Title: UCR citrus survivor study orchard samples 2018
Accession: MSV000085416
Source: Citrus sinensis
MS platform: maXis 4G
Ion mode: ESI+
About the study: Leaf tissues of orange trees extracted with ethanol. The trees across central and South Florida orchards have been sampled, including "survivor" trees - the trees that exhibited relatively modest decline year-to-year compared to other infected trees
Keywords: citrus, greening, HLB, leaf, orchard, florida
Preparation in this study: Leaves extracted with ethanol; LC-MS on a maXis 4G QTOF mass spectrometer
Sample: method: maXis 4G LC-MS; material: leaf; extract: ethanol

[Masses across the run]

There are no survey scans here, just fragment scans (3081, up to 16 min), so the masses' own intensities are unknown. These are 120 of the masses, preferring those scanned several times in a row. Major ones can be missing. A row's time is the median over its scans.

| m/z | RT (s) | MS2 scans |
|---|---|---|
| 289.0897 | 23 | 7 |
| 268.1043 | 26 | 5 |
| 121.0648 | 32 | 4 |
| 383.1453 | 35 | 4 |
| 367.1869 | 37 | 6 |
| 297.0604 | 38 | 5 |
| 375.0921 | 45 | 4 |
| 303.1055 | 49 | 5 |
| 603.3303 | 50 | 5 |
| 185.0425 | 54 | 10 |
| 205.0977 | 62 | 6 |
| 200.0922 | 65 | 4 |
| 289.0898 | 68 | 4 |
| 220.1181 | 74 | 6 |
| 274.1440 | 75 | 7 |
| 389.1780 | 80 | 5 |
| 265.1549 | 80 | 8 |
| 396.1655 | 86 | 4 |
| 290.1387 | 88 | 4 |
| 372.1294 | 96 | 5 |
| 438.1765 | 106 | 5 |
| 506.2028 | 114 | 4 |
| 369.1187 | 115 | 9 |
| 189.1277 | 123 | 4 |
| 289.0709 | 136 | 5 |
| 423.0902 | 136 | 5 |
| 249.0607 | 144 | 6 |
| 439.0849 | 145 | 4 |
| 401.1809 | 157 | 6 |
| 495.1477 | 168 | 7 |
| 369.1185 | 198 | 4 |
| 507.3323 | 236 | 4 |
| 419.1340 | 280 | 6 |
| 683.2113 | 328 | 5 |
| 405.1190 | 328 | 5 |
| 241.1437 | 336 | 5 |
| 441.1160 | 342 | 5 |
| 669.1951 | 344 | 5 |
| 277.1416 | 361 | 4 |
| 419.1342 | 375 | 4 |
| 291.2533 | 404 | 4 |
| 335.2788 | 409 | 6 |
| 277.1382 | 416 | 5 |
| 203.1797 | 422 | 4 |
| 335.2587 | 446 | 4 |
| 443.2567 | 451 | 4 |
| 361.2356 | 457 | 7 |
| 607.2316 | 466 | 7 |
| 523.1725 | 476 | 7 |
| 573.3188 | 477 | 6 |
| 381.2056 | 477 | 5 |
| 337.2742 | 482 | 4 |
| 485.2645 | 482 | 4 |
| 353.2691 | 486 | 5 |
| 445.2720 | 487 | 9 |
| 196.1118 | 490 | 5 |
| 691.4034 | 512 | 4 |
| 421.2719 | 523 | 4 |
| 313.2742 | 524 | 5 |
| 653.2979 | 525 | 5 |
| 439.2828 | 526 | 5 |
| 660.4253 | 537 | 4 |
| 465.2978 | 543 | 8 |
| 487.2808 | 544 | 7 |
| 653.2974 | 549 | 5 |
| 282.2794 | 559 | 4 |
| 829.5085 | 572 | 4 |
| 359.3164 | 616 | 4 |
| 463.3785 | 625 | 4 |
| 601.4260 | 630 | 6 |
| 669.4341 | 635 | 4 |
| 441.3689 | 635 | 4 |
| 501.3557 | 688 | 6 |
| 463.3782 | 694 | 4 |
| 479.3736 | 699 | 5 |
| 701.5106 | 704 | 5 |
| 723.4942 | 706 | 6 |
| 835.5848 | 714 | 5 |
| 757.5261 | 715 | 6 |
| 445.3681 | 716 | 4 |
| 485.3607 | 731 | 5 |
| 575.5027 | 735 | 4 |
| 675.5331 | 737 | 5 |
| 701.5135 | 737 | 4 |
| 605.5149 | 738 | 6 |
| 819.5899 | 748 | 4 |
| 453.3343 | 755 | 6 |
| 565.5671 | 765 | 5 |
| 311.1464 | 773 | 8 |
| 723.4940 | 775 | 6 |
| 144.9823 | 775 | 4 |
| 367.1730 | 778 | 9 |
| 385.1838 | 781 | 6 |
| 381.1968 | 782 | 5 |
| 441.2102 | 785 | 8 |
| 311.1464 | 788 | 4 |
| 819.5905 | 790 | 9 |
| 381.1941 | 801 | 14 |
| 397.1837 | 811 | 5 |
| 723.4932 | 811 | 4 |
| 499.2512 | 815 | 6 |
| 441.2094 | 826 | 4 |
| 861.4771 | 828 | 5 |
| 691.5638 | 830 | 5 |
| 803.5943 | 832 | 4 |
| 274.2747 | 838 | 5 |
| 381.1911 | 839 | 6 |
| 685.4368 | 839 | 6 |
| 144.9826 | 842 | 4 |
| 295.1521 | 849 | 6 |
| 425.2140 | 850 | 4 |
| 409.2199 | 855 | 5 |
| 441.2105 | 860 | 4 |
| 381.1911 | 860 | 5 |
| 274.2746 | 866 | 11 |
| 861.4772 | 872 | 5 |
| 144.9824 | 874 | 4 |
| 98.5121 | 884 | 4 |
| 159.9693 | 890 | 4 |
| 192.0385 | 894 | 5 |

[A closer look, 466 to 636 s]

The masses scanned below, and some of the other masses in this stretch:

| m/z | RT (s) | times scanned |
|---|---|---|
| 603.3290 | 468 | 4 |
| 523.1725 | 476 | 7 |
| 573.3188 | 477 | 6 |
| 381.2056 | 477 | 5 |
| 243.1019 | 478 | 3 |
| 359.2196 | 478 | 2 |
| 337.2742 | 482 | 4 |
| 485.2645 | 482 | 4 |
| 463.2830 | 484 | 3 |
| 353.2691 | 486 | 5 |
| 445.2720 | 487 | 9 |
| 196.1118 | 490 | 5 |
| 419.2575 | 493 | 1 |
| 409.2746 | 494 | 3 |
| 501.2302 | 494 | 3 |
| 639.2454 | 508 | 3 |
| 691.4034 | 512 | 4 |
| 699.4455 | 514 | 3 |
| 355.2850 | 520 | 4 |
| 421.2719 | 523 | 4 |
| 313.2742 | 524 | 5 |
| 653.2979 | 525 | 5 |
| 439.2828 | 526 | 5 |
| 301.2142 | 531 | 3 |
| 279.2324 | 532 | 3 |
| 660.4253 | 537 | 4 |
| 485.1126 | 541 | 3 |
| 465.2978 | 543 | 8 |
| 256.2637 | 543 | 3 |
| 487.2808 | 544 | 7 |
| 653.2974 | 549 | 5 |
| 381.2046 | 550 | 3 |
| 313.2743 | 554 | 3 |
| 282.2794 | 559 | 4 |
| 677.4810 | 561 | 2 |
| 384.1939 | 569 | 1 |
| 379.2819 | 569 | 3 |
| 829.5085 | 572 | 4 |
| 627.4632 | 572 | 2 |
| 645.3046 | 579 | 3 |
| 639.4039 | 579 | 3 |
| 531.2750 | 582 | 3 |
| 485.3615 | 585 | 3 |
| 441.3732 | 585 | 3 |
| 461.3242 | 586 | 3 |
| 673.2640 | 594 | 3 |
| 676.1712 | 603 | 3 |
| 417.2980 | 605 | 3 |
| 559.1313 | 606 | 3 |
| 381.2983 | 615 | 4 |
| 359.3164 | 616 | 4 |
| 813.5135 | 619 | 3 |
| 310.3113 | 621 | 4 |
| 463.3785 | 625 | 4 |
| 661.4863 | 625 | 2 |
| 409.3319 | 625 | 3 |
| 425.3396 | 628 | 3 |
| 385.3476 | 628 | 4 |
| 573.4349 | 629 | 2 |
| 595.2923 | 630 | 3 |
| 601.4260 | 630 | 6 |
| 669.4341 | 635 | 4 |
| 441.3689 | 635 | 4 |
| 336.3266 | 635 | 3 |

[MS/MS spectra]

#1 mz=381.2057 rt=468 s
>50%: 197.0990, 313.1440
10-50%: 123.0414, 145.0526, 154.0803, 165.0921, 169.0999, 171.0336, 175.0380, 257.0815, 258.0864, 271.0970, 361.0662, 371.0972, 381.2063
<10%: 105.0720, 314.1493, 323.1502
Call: Tentative composition C24H29O4+. A better scan would help confirm this.

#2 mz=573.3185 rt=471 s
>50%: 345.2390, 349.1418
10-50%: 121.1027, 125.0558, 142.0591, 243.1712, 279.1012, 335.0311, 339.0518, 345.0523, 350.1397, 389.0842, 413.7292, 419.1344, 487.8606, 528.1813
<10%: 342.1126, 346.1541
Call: Unknown.

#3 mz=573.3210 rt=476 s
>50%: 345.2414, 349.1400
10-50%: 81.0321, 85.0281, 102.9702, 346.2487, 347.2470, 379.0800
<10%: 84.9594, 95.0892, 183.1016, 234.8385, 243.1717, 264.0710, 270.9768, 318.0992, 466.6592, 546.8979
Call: By mass alone: 85.0281 C4H5O2+.

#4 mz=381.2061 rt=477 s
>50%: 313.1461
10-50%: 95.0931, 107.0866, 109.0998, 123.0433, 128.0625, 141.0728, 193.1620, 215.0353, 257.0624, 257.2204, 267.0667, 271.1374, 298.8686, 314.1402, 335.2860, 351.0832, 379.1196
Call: Tentative composition C24H29O4+. Much of the strong signal is not assigned to this ion.

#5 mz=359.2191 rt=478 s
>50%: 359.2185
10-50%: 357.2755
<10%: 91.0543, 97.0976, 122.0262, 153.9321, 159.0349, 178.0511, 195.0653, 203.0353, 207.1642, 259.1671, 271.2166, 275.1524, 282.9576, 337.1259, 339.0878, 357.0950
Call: Tentative composition C20H32NaO4+. A better scan would help confirm this.

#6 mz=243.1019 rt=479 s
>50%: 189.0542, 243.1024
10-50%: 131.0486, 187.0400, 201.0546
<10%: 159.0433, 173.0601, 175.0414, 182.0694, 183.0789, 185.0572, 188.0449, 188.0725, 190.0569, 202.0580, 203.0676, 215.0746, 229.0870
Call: Ion formula C15H15O3+; adduct and structure open. A better scan would help confirm this.
Chance of each structure for C15H16O4 [M+H-H2O]+:
Auraptenol, C=C(C)C(O)Cc1c(OC)ccc2ccc(=O)oc12, p=0.19
not listed, p=0.81
Assigned peaks:
243.1024 C15H15O3+ precursor
201.0546 C12H9O3+ (loss of C3H6)
189.0542 C11H9O3+ (loss of C4H6)
173.0601 C11H9O2+ (loss of C4H6O)
159.0433 C10H7O2+ (loss of C5H8O)
131.0486 C9H7O+

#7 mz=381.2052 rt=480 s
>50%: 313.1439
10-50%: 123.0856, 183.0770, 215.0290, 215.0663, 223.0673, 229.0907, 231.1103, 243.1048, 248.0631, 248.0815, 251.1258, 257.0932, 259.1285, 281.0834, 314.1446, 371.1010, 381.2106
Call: Tentative composition C22H30NaO4+. A better scan would help confirm this. Much of the strong signal is not assigned to this ion.

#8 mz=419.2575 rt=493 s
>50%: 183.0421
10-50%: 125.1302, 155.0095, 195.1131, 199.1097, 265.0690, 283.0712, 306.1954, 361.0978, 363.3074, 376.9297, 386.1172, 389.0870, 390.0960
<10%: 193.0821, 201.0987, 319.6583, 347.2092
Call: Tentative composition C21H40O6P+. A better scan would help confirm this.
Chance of each structure for C21H39O6P [M+H]+:
CPA(18:1(9Z)/0:0), CCCCCCCCC=CCCCCCCCC(=O)OCC1COP(=O)(O)O1, p=0.17
CPA(18:1(11Z)/0:0), CCCCCCC=CCCCCCCCCCC(=O)OCC1COP(=O)(O)O1, p=0.07
not listed, p=0.76
Assigned peaks:
199.1097 C7H20O4P+
183.0421 C5H12O5P+
155.0095 C3H8O5P+

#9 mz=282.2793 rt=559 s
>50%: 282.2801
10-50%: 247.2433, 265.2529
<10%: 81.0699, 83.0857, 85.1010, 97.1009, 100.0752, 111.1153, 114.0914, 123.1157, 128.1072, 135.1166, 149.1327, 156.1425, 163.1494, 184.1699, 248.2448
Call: [M+H]+ of FA 18:1 amide, C18H35NO.
Assigned peaks:
282.2801 C18H36NO+ precursor
265.2529 C18H33O+ (loss of NH3)
184.1699 C11H22NO+ (loss of C7H14)
149.1327 C11H17+
135.1166 C10H15+
128.1072 C7H14NO+
114.0914 C6H12NO+
100.0752 C5H10NO+
97.1009 C7H13+
85.1010 C6H13+
83.0857 C6H11+
81.0699 C6H9+

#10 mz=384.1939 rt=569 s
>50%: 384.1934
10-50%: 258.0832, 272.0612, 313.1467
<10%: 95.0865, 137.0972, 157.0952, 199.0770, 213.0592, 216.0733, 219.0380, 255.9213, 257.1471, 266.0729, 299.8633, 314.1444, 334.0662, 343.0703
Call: Tentative composition C24H27NNaO2+. A better scan would help confirm this.

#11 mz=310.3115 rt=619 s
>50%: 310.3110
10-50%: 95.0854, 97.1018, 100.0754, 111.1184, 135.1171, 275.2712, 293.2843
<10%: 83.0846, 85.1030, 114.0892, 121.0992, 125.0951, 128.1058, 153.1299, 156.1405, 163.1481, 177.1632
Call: A weak lead: FA 20:1 amide, C20H39NO, [M+H]+.

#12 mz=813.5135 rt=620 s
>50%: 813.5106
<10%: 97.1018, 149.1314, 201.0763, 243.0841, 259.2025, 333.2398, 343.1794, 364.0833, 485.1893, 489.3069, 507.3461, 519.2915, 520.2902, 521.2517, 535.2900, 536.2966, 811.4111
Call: Tentative composition C45H74NaO11+.
Assigned peaks:
813.5106 C45H74NaO11+ precursor
535.2900 C29H43O9+
519.2915 C27H44NaO8+
489.3069 C25H45O9+
333.2398 C19H34NaO3+
259.2025 C16H28NaO+
243.0841 C9H16NaO6+
201.0763 C9H13O5+
149.1314 C11H17+
97.1018 C7H13+

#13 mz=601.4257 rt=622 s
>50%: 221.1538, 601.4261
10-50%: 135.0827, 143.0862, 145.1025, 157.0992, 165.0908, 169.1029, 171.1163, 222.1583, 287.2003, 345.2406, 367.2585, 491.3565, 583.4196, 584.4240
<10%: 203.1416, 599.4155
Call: Ion formula C40H57O4+; adduct and structure open. A better scan would help confirm this.
Assigned peaks:
601.4261 C40H57O4+ precursor
584.4240 C40H56O3+•
287.2003 C19H27O2+
221.1538 C14H21O2+
171.1163 C13H15+
165.0908 C10H13O2+
143.0862 C11H11+

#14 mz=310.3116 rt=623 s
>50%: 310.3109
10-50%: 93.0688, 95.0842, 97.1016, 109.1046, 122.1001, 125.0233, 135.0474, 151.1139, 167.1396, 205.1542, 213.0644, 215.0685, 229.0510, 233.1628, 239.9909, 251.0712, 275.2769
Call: Ion formula C20H40NO+; adduct and structure open. A better scan would help confirm this. Much of the strong signal is not assigned to this ion.

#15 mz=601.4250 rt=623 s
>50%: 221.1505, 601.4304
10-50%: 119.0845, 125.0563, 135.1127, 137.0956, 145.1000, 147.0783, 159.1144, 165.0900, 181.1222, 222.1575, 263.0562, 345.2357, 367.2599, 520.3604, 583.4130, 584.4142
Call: Neutral losses: H2O to 583.4130. By mass alone: 135.1127 C5H15N2O2+.

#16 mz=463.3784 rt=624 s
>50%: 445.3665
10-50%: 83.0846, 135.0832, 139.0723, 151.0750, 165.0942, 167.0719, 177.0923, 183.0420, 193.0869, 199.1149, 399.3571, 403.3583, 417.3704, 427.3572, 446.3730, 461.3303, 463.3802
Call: C29H51O4+; most likely C29H50O4 as [M+H]+. No structure assigned.

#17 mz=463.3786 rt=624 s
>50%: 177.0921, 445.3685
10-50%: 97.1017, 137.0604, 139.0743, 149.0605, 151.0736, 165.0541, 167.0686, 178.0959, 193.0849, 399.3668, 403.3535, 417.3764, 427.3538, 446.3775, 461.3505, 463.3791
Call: C29H51O4+; most likely C29H50O4 as [M+H]+. No structure assigned.

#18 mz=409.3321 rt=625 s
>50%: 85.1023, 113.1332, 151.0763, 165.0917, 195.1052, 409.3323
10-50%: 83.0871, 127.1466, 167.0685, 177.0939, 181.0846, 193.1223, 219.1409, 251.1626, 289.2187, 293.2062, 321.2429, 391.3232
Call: Tentative composition C25H45O4+. A better scan would help confirm this.

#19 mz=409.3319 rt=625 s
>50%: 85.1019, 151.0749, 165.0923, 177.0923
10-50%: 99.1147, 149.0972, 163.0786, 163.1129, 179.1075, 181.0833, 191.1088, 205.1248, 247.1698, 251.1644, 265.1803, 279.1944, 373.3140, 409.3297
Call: Tentative composition C25H45O4+. A better scan would help confirm this.

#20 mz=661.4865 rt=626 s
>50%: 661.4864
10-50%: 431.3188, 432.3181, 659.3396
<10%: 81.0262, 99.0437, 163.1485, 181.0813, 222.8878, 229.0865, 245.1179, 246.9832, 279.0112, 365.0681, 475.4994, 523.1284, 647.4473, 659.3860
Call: By mass alone: 163.1485 C12H19+, 99.0437 C5H7O2+.

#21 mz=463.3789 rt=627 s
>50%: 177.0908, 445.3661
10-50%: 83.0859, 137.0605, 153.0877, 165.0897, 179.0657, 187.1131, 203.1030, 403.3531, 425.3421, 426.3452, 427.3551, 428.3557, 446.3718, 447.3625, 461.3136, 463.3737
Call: Tentative composition C29H51O4+.

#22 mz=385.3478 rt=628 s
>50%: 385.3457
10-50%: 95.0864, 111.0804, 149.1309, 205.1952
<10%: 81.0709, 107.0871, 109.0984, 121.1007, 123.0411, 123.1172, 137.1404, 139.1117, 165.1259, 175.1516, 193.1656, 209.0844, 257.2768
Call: Tentative composition C27H45O+. A better scan would help confirm this.

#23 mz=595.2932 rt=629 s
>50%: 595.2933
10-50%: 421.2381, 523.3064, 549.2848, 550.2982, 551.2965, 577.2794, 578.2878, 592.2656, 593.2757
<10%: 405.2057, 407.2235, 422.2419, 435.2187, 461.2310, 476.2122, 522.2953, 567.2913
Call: C35H39N4O5+; most likely C35H38N4O5 as [M+H]+. No structure assigned.

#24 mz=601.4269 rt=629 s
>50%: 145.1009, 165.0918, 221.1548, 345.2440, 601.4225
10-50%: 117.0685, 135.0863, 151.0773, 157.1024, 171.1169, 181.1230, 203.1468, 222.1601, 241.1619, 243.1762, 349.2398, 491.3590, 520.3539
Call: Ion formula C40H57O4+; adduct and structure open. A better scan would help confirm this.

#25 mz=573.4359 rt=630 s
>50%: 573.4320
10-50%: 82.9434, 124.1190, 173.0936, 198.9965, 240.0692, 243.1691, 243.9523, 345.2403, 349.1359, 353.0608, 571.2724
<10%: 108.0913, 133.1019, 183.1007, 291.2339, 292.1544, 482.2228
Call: Tentative composition C30H62NaO8+. This ion alone may not settle the call. Much of the strong signal is not assigned to this ion.

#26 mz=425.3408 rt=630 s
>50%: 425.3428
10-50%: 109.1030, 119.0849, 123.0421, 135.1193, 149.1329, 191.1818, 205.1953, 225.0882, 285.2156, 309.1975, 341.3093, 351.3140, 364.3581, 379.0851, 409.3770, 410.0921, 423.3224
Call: By mass alone: 149.1329 C11H17+, 119.0849 C9H11+.

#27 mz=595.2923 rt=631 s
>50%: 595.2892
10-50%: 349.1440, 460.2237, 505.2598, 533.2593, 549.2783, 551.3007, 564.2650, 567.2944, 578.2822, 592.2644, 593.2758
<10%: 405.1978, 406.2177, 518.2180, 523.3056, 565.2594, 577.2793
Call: Tentative composition C35H39N4O5+. A better scan would help confirm this.

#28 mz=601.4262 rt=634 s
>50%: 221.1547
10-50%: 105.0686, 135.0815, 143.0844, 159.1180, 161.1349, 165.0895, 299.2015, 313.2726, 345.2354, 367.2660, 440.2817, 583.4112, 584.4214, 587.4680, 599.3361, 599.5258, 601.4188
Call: Tentative composition C40H57O4+. A better scan would help confirm this.

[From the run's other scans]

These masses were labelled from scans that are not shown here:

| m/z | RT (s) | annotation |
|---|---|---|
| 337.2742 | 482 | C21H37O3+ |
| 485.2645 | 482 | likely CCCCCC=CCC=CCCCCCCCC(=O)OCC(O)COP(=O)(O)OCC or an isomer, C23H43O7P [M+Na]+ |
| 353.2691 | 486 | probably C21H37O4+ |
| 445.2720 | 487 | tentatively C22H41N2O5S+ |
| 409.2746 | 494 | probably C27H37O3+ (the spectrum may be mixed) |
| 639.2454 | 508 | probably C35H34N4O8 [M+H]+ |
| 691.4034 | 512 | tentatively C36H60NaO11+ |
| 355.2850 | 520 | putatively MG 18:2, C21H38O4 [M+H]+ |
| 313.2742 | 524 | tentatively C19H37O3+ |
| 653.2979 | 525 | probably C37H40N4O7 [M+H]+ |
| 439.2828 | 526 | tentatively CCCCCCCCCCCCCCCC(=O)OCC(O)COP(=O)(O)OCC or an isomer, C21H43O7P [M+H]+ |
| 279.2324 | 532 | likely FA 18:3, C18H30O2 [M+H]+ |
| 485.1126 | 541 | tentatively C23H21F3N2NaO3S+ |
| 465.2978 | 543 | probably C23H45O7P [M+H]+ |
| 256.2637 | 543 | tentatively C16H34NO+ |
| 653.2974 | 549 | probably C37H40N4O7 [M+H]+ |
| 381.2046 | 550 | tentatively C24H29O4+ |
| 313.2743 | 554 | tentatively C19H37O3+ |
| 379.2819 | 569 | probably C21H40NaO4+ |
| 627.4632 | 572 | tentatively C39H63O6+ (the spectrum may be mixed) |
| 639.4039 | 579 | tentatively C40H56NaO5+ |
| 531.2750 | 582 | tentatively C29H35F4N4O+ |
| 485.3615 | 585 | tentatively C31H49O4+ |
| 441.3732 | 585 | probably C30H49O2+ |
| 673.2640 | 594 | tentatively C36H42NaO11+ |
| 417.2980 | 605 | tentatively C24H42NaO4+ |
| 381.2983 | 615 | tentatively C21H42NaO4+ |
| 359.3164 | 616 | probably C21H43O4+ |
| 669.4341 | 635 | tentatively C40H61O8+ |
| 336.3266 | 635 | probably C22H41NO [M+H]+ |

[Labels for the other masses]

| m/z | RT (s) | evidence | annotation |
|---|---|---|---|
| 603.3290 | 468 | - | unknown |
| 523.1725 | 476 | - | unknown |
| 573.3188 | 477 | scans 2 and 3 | unknown |
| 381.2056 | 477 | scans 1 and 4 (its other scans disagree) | tentatively C24H29O4+ |
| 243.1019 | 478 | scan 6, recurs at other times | probably C15H15O3+ (perhaps background, or a peak's tail) |
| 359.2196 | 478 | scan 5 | tentatively C20H32NaO4+ |
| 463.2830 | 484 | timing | probably [M+H]+ of the molecule that gives 485.2645 (likely CCCCCC=CCC=CCCCCCCCC(=O)OCC(O)COP(=O)(O)OCC or an isomer) |
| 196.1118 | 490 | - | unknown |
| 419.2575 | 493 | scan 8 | tentatively C21H40O6P+ |
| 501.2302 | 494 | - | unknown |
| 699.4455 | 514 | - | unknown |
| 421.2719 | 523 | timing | probably [M+H-H2O]+ of the molecule that gives 439.2828 (tentatively CCCCCCCCCCCCCCCC(=O)OCC(O)COP(=O)(O)OCC or an isomer) |
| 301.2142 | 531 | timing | probably [M+Na]+ of the molecule that gives 279.2324 (likely FA 18:3) |
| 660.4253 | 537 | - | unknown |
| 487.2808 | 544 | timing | probably [M+Na]+ of the molecule that gives 465.2978 (C23H45O7P) |
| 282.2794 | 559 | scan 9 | FA 18:1 amide, C18H35NO [M+H]+, usually a lab contaminant |
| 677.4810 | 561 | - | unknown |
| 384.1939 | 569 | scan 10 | tentatively C24H27NNaO2+ |
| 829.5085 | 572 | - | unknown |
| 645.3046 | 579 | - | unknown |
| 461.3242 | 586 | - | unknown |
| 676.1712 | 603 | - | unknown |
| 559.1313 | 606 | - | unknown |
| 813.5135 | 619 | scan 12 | tentatively C45H74NaO11+ |
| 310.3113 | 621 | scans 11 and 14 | tentatively FA 20:1 amide, C20H39NO [M+H]+ |
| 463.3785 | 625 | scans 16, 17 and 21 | probably C29H50O4 [M+H]+ |
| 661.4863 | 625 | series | probably an ethoxylated polymer, in a series 44.026 Da apart in neutral mass |
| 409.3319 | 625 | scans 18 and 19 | tentatively C25H45O4+ |
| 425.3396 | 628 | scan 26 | unknown |
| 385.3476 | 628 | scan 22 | tentatively C27H45O+ |
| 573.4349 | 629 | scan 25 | tentatively C30H62NaO8+ (the spectrum may be mixed), in a PEG-type series, so probably a contaminant |
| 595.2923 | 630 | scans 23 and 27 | probably C35H38N4O5 [M+H]+ |
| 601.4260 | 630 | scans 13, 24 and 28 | probably C40H57O4+ |
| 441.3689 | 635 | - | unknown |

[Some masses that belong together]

- At 482 s, 2 masses probably come from one molecule, likely CCCCCC=CCC=CCCCCCCCC(=O)OCC(O)COP(=O)(O)OCC or an isomer (C23H43O7P): 485.2645 [M+Na]+ and 463.2830 [M+H]+.
- At 526 s, 2 masses probably come from one molecule, tentatively CCCCCCCCCCCCCCCC(=O)OCC(O)COP(=O)(O)OCC or an isomer (C21H43O7P): 439.2828 [M+H]+ and 421.2719 [M+H-H2O]+.
- At 532 s, 2 masses probably come from one molecule, likely FA 18:3 (C18H30O2): 279.2324 [M+H]+ and 301.2142 [M+Na]+.
- At 543 s, 2 masses probably come from one molecule, C23H45O7P: 465.2978 [M+H]+ and 487.2808 [M+Na]+.